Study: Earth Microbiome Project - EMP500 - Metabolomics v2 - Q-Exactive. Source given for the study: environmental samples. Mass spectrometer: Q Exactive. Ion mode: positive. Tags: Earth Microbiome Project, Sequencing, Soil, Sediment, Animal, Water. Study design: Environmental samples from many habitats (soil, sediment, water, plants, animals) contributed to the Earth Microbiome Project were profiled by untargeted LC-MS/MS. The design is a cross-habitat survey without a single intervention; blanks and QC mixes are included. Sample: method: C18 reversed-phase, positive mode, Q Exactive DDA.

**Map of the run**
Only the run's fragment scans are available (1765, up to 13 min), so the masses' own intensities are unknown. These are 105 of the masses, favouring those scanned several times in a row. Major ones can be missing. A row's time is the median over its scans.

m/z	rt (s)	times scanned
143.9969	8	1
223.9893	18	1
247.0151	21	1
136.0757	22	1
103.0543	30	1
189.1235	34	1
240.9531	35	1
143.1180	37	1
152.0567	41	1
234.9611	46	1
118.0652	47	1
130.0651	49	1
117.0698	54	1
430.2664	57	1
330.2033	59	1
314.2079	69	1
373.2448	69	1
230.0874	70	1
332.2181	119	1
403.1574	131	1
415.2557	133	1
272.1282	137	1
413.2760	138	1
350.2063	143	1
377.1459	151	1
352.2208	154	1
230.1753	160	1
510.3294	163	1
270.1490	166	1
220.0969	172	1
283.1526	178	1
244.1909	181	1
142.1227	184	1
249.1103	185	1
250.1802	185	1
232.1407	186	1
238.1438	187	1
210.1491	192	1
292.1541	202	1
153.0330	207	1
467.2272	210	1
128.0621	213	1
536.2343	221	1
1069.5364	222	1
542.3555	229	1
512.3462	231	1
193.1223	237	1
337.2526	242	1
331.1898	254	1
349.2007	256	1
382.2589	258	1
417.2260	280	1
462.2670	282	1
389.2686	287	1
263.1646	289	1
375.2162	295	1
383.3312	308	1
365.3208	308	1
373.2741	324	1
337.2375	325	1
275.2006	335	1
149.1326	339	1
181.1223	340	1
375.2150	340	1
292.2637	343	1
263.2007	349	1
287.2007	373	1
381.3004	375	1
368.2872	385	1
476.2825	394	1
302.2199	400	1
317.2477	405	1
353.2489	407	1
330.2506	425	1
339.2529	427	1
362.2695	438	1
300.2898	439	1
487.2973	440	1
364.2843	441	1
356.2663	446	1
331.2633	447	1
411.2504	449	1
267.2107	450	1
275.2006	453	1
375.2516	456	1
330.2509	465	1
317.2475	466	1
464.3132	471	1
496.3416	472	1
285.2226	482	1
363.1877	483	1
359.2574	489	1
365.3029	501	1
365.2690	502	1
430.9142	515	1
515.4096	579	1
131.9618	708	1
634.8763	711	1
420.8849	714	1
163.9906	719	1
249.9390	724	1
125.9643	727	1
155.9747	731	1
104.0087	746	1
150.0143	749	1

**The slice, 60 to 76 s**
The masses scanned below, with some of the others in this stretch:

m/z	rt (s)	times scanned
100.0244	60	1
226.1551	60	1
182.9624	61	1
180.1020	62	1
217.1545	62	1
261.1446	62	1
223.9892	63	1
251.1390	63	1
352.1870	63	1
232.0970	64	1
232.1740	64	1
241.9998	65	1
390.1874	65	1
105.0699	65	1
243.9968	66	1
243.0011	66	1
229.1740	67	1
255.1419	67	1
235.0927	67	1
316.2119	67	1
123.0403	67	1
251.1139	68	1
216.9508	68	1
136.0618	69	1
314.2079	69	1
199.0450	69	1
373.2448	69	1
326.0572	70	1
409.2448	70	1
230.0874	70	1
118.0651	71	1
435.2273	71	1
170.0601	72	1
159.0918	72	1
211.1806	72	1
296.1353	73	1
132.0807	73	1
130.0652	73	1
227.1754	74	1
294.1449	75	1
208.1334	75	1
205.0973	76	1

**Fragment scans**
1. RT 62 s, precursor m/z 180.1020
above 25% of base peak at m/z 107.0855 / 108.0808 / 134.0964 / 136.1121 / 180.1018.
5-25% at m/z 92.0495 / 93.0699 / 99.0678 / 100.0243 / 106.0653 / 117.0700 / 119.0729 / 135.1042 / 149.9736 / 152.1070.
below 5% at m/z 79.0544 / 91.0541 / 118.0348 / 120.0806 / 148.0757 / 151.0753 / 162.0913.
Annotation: Likely formula C10H13NO2 ([M+H]+, ion C10H14NO2+).
Fragment ions:
  79.0544 = C6H7+
  91.0541 = C7H7+ loss of C3H7NO2
  92.0495 = C6H6N+ loss of C4H8O2
  93.0699 = C7H9+ loss of C3H5NO2
  106.0653 = C7H8N+ loss of C3H6O2
  107.0855 = C8H11+ loss of C2H3NO2
  108.0808 = C7H10N+ loss of C3H4O2
  117.0700 = C9H9+ loss of CH5NO2
  120.0806 = C8H10N+ loss of C2H4O2
  134.0964 = C9H12N+ loss of CH2O2
  135.1042 = C9H13N+•
  136.1121 = C9H14N+ loss of CO2
  148.0757 = C9H10NO+ loss of CH4O
  151.0753 = C9H11O2+ loss of CH3N
  152.1070 = C9H14NO+ loss of CO
  162.0913 = C10H12NO+ loss of H2O
  180.1018 = precursor

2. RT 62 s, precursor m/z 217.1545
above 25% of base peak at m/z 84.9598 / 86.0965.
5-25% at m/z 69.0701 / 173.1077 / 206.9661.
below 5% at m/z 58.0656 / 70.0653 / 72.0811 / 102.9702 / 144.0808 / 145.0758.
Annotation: Likely formula C10H20N2O3 ([M+H]+, ion C10H21N2O3+).
Fragment ions:
  58.0656 = C3H8N+
  69.0701 = C5H9+
  70.0653 = C4H8N+
  72.0811 = C4H10N+
  86.0965 = C5H12N+

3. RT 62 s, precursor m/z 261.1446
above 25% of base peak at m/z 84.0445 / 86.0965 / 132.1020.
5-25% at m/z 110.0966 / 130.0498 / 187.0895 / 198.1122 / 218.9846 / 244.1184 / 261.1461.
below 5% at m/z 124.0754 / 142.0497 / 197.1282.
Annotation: gamma-Glutamylleucine, C11H20N2O5, [M+H]+, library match (level 2). SMILES CC(C)CC(NC(=O)CCC(N)C(=O)O)C(=O)O A positional isomer or stereoisomer could give the same spectrum.
Fragment ions:
  84.0445 = C4H6NO+
  86.0965 = C5H12N+
  130.0498 = C5H8NO3+
  132.1020 = C6H14NO2+
  142.0497 = C6H8NO3+
  198.1122 = C10H16NO3+ loss of CH5NO2
  244.1184 = C11H18NO5+ loss of NH3
  261.1461 = precursor

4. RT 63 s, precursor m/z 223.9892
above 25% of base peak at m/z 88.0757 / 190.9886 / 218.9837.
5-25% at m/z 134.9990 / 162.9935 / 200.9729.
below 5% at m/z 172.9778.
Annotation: Likely metal adduct ion.

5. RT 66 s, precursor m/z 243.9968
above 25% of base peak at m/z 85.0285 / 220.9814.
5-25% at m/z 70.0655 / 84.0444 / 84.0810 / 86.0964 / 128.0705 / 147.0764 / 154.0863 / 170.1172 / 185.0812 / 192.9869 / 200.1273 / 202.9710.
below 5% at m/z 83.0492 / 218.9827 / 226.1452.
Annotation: Likely inorganic or metal-containing ion. A better scan would help confirm this.

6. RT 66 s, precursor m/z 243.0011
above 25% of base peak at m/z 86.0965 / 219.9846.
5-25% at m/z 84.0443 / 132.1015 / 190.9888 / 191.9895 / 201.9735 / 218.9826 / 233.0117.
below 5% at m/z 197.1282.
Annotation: Likely inorganic or metal-containing ion.

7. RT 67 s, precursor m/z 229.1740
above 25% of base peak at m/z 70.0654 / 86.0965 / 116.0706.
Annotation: Tentative composition C11H22N3O2+. What was isolated is the M+1 isotope of that ion.

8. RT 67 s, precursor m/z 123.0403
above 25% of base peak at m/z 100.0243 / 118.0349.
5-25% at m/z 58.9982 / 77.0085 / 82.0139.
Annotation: Likely magnesium adduct ion: MgC4H7N2O+.

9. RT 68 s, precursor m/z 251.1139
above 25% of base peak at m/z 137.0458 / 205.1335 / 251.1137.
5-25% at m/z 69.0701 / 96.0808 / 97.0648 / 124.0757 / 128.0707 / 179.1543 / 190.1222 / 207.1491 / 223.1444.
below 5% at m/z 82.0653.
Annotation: Likely formula C11H14N4O3 ([M+H]+, ion C11H15N4O3+).
Fragment ions:
  69.0701 = C5H9+
  82.0653 = C5H8N+
  96.0808 = C6H10N+
  97.0648 = C6H9O+
  124.0757 = C7H10NO+
  128.0707 = C6H10NO2+
  137.0458 = C5H5N4O+
  251.1137 = precursor
Structure candidates for C11H14N4O3 [M+H]+, most likely first:
  Aristeromycin M, CC1CC(n2cnc3c(=O)[nH]cnc32)C(O)C1O: 4%
  O=c1[nH]cnc2c1ncn2C1CC(CO)C1CO: 4%
  O=c1[nH]cnc2c1ncn2CC1(CO)CC1CO: 3%
  other: 89%

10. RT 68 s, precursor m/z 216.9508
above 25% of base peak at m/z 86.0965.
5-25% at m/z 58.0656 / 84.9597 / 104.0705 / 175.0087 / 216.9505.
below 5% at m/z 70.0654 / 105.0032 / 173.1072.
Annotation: Likely inorganic or metal-containing ion. A better scan would help confirm this.

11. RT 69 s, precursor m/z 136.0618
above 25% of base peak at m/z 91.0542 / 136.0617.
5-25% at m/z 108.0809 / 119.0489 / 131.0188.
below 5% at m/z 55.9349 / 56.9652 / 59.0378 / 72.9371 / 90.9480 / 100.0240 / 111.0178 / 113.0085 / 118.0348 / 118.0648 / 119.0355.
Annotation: The ion is C5H6N5+.

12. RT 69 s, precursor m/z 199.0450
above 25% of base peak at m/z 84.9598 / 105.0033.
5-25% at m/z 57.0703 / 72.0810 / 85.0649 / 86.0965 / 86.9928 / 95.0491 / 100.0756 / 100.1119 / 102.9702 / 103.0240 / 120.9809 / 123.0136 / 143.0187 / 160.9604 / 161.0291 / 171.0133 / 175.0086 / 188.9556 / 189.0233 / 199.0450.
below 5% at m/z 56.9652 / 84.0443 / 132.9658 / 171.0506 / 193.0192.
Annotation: Unassigned.

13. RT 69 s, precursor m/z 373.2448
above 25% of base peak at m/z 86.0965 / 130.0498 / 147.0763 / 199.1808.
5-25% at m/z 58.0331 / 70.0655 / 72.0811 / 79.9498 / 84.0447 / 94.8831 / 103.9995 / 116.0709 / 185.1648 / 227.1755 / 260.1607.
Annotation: Likely formula C17H32N4O5 ([M+H]+, ion C17H33N4O5+).
Fragment ions:
  70.0655 = C4H8N+
  72.0811 = C4H10N+
  84.0447 = C4H6NO+
  86.0965 = C5H12N+
  116.0709 = C5H10NO2+
  130.0498 = C5H8NO3+
  147.0763 = C5H11N2O3+
  185.1648 = C10H21N2O+
  199.1808 = C11H23N2O+
  227.1755 = C12H23N2O2+
  260.1607 = C11H22N3O4+
Structure candidates for C17H32N4O5 [M+H]+, most likely first:
  Leu-Leu-Gln, CC(C)CC(N)C(=O)NC(CC(C)C)C(=O)NC(CCC(N)=O)C(=O)O: 12%
  Ile-Ile-Gln, CCC(C)C(N)C(=O)NC(C(=O)NC(CCC(N)=O)C(=O)O)C(C)CC: 9%
  Leu-Ile-Gln, CCC(C)C(NC(=O)C(N)CC(C)C)C(=O)NC(CCC(N)=O)C(=O)O: 8%
  Ile-Leu-Gln, CCC(C)C(N)C(=O)NC(CC(C)C)C(=O)NC(CCC(N)=O)C(=O)O: 7%
  other: 64%

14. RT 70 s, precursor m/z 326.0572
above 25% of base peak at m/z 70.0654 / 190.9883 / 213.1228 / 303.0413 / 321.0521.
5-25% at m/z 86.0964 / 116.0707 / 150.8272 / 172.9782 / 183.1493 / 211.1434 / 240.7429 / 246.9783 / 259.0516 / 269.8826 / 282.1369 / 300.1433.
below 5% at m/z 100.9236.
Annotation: By mass alone: 116.0707 C5H10NO2+, 86.0964 C5H12N+, 70.0654 C4H8N+. Commonly read as 70.0654 (proline immonium), though other structures fit.

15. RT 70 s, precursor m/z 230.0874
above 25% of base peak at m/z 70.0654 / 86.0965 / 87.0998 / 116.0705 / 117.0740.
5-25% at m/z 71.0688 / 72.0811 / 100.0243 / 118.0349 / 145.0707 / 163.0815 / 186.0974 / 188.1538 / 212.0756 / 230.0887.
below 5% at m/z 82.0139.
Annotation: No confident match or formula.

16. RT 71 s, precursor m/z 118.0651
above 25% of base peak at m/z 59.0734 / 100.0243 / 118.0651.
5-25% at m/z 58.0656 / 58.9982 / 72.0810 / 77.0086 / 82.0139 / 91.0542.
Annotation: The ion is C8H8N+.

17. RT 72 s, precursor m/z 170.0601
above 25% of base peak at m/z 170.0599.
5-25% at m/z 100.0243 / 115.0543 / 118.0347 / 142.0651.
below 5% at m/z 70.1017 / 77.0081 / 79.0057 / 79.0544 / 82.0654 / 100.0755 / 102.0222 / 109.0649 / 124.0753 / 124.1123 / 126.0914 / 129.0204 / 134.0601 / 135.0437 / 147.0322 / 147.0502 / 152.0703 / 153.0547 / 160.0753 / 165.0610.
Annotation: Likely formula C11H7NO ([M+H]+, ion C11H8NO+).

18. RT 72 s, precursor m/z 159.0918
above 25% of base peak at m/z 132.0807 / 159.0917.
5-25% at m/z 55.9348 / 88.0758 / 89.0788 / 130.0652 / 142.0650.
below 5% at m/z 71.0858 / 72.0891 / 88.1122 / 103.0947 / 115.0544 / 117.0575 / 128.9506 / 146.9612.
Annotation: Likely formula C10H10N2 ([M+H]+, ion C10H11N2+). A better scan would help confirm this.
Fragment ions:
  115.0544 = C9H7+ loss of CH4N2
  130.0652 = C9H8N+ loss of CH3N
  132.0807 = C9H10N+ loss of HCN
  142.0650 = C10H8N+ loss of NH3
  159.0917 = precursor

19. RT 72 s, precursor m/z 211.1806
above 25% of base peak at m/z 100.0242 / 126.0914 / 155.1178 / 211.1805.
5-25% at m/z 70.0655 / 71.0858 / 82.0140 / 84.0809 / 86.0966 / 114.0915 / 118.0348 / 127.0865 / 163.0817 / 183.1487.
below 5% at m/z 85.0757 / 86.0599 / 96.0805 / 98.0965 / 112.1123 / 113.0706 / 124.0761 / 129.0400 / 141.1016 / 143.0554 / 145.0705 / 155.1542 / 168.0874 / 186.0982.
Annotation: The ion is C12H23N2O+.
Fragment ions:
  70.0655 = C4H8N+
  71.0858 = C5H11+
  84.0809 = C5H10N+
  85.0757 = C4H9N2+
  86.0599 = C4H8NO+
  86.0966 = C5H12N+
  96.0805 = C6H10N+
  98.0965 = C6H12N+
  112.1123 = C7H14N+ loss of C5H9NO
  113.0706 = C5H9N2O+ loss of C7H14
  114.0915 = C6H12NO+ loss of C6H11N
  124.0761 = C7H10NO+ loss of C5H13N
  126.0914 = C7H12NO+ loss of C5H11N
  127.0865 = C6H11N2O+ loss of C6H12
  141.1016 = C7H13N2O+ loss of C5H10
  155.1178 = C8H15N2O+ loss of C4H8
  155.1542 = C9H19N2+ loss of C3H4O
  183.1487 = C10H19N2O+ loss of C2H4
  211.1805 = precursor

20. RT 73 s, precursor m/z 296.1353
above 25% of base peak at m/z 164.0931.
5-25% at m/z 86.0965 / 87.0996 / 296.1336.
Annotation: [M+H]+ of C12H17N5O4; a weak lead is n6-ethyladenosine, CCNc1ncnc2c1ncn2C1OC(CO)C(O)C1O or something close to it.
Fragment ions:
  86.0965 = C5H12N+
  164.0931 = C7H10N5+
  296.1336 = precursor

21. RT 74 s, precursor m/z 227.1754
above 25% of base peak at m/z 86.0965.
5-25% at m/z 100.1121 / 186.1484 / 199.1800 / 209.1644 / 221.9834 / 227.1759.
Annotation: The ion is C12H23N2O2+. Class: Carboxylic acids and derivatives.
Fragment ions:
  86.0965 = C5H12N+
  100.1121 = C6H14N+
  186.1484 = C10H20NO2+ loss of C2H3N
  199.1800 = C11H23N2O+ loss of CO
  209.1644 = C12H21N2O+ loss of H2O
  227.1759 = precursor

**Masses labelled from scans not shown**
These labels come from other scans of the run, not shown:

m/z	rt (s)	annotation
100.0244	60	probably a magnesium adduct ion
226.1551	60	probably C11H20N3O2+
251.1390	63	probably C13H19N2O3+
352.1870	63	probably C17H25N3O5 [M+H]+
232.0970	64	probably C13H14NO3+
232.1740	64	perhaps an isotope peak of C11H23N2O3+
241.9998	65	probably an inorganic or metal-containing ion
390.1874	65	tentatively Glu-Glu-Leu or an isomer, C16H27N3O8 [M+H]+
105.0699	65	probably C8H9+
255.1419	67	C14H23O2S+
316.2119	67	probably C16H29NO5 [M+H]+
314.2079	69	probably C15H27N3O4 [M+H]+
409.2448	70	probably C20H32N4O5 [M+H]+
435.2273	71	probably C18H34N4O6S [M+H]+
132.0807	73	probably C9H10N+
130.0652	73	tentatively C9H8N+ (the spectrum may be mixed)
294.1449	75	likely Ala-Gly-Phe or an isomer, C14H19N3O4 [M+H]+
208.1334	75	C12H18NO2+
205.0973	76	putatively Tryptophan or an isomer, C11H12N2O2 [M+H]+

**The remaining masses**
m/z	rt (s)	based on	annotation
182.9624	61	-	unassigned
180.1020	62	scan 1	probably C10H13NO2 [M+H]+
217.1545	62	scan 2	probably C10H20N2O3 [M+H]+
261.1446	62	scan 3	putatively gamma-Glutamylleucine or an isomer, C11H20N2O5 [M+H]+
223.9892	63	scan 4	probably a metal adduct ion
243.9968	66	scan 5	probably an inorganic or metal-containing ion
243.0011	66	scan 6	probably an inorganic or metal-containing ion
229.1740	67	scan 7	perhaps an isotope peak of C11H22N3O2+
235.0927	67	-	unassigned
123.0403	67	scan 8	probably a magnesium adduct ion
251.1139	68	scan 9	probably C11H14N4O3 [M+H]+
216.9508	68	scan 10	probably an inorganic or metal-containing ion
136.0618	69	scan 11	probably C5H6N5+
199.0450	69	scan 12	unassigned
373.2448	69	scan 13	probably C17H32N4O5 [M+H]+
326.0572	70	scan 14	unassigned
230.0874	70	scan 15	unassigned
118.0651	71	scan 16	probably C8H8N+
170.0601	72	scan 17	probably C11H7NO [M+H]+
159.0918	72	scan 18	probably C10H10N2 [M+H]+
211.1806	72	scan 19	C12H23N2O+
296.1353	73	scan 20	tentatively n6-ethyladenosine or an isomer, C12H17N5O4 [M+H]+
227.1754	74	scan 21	C12H23N2O2+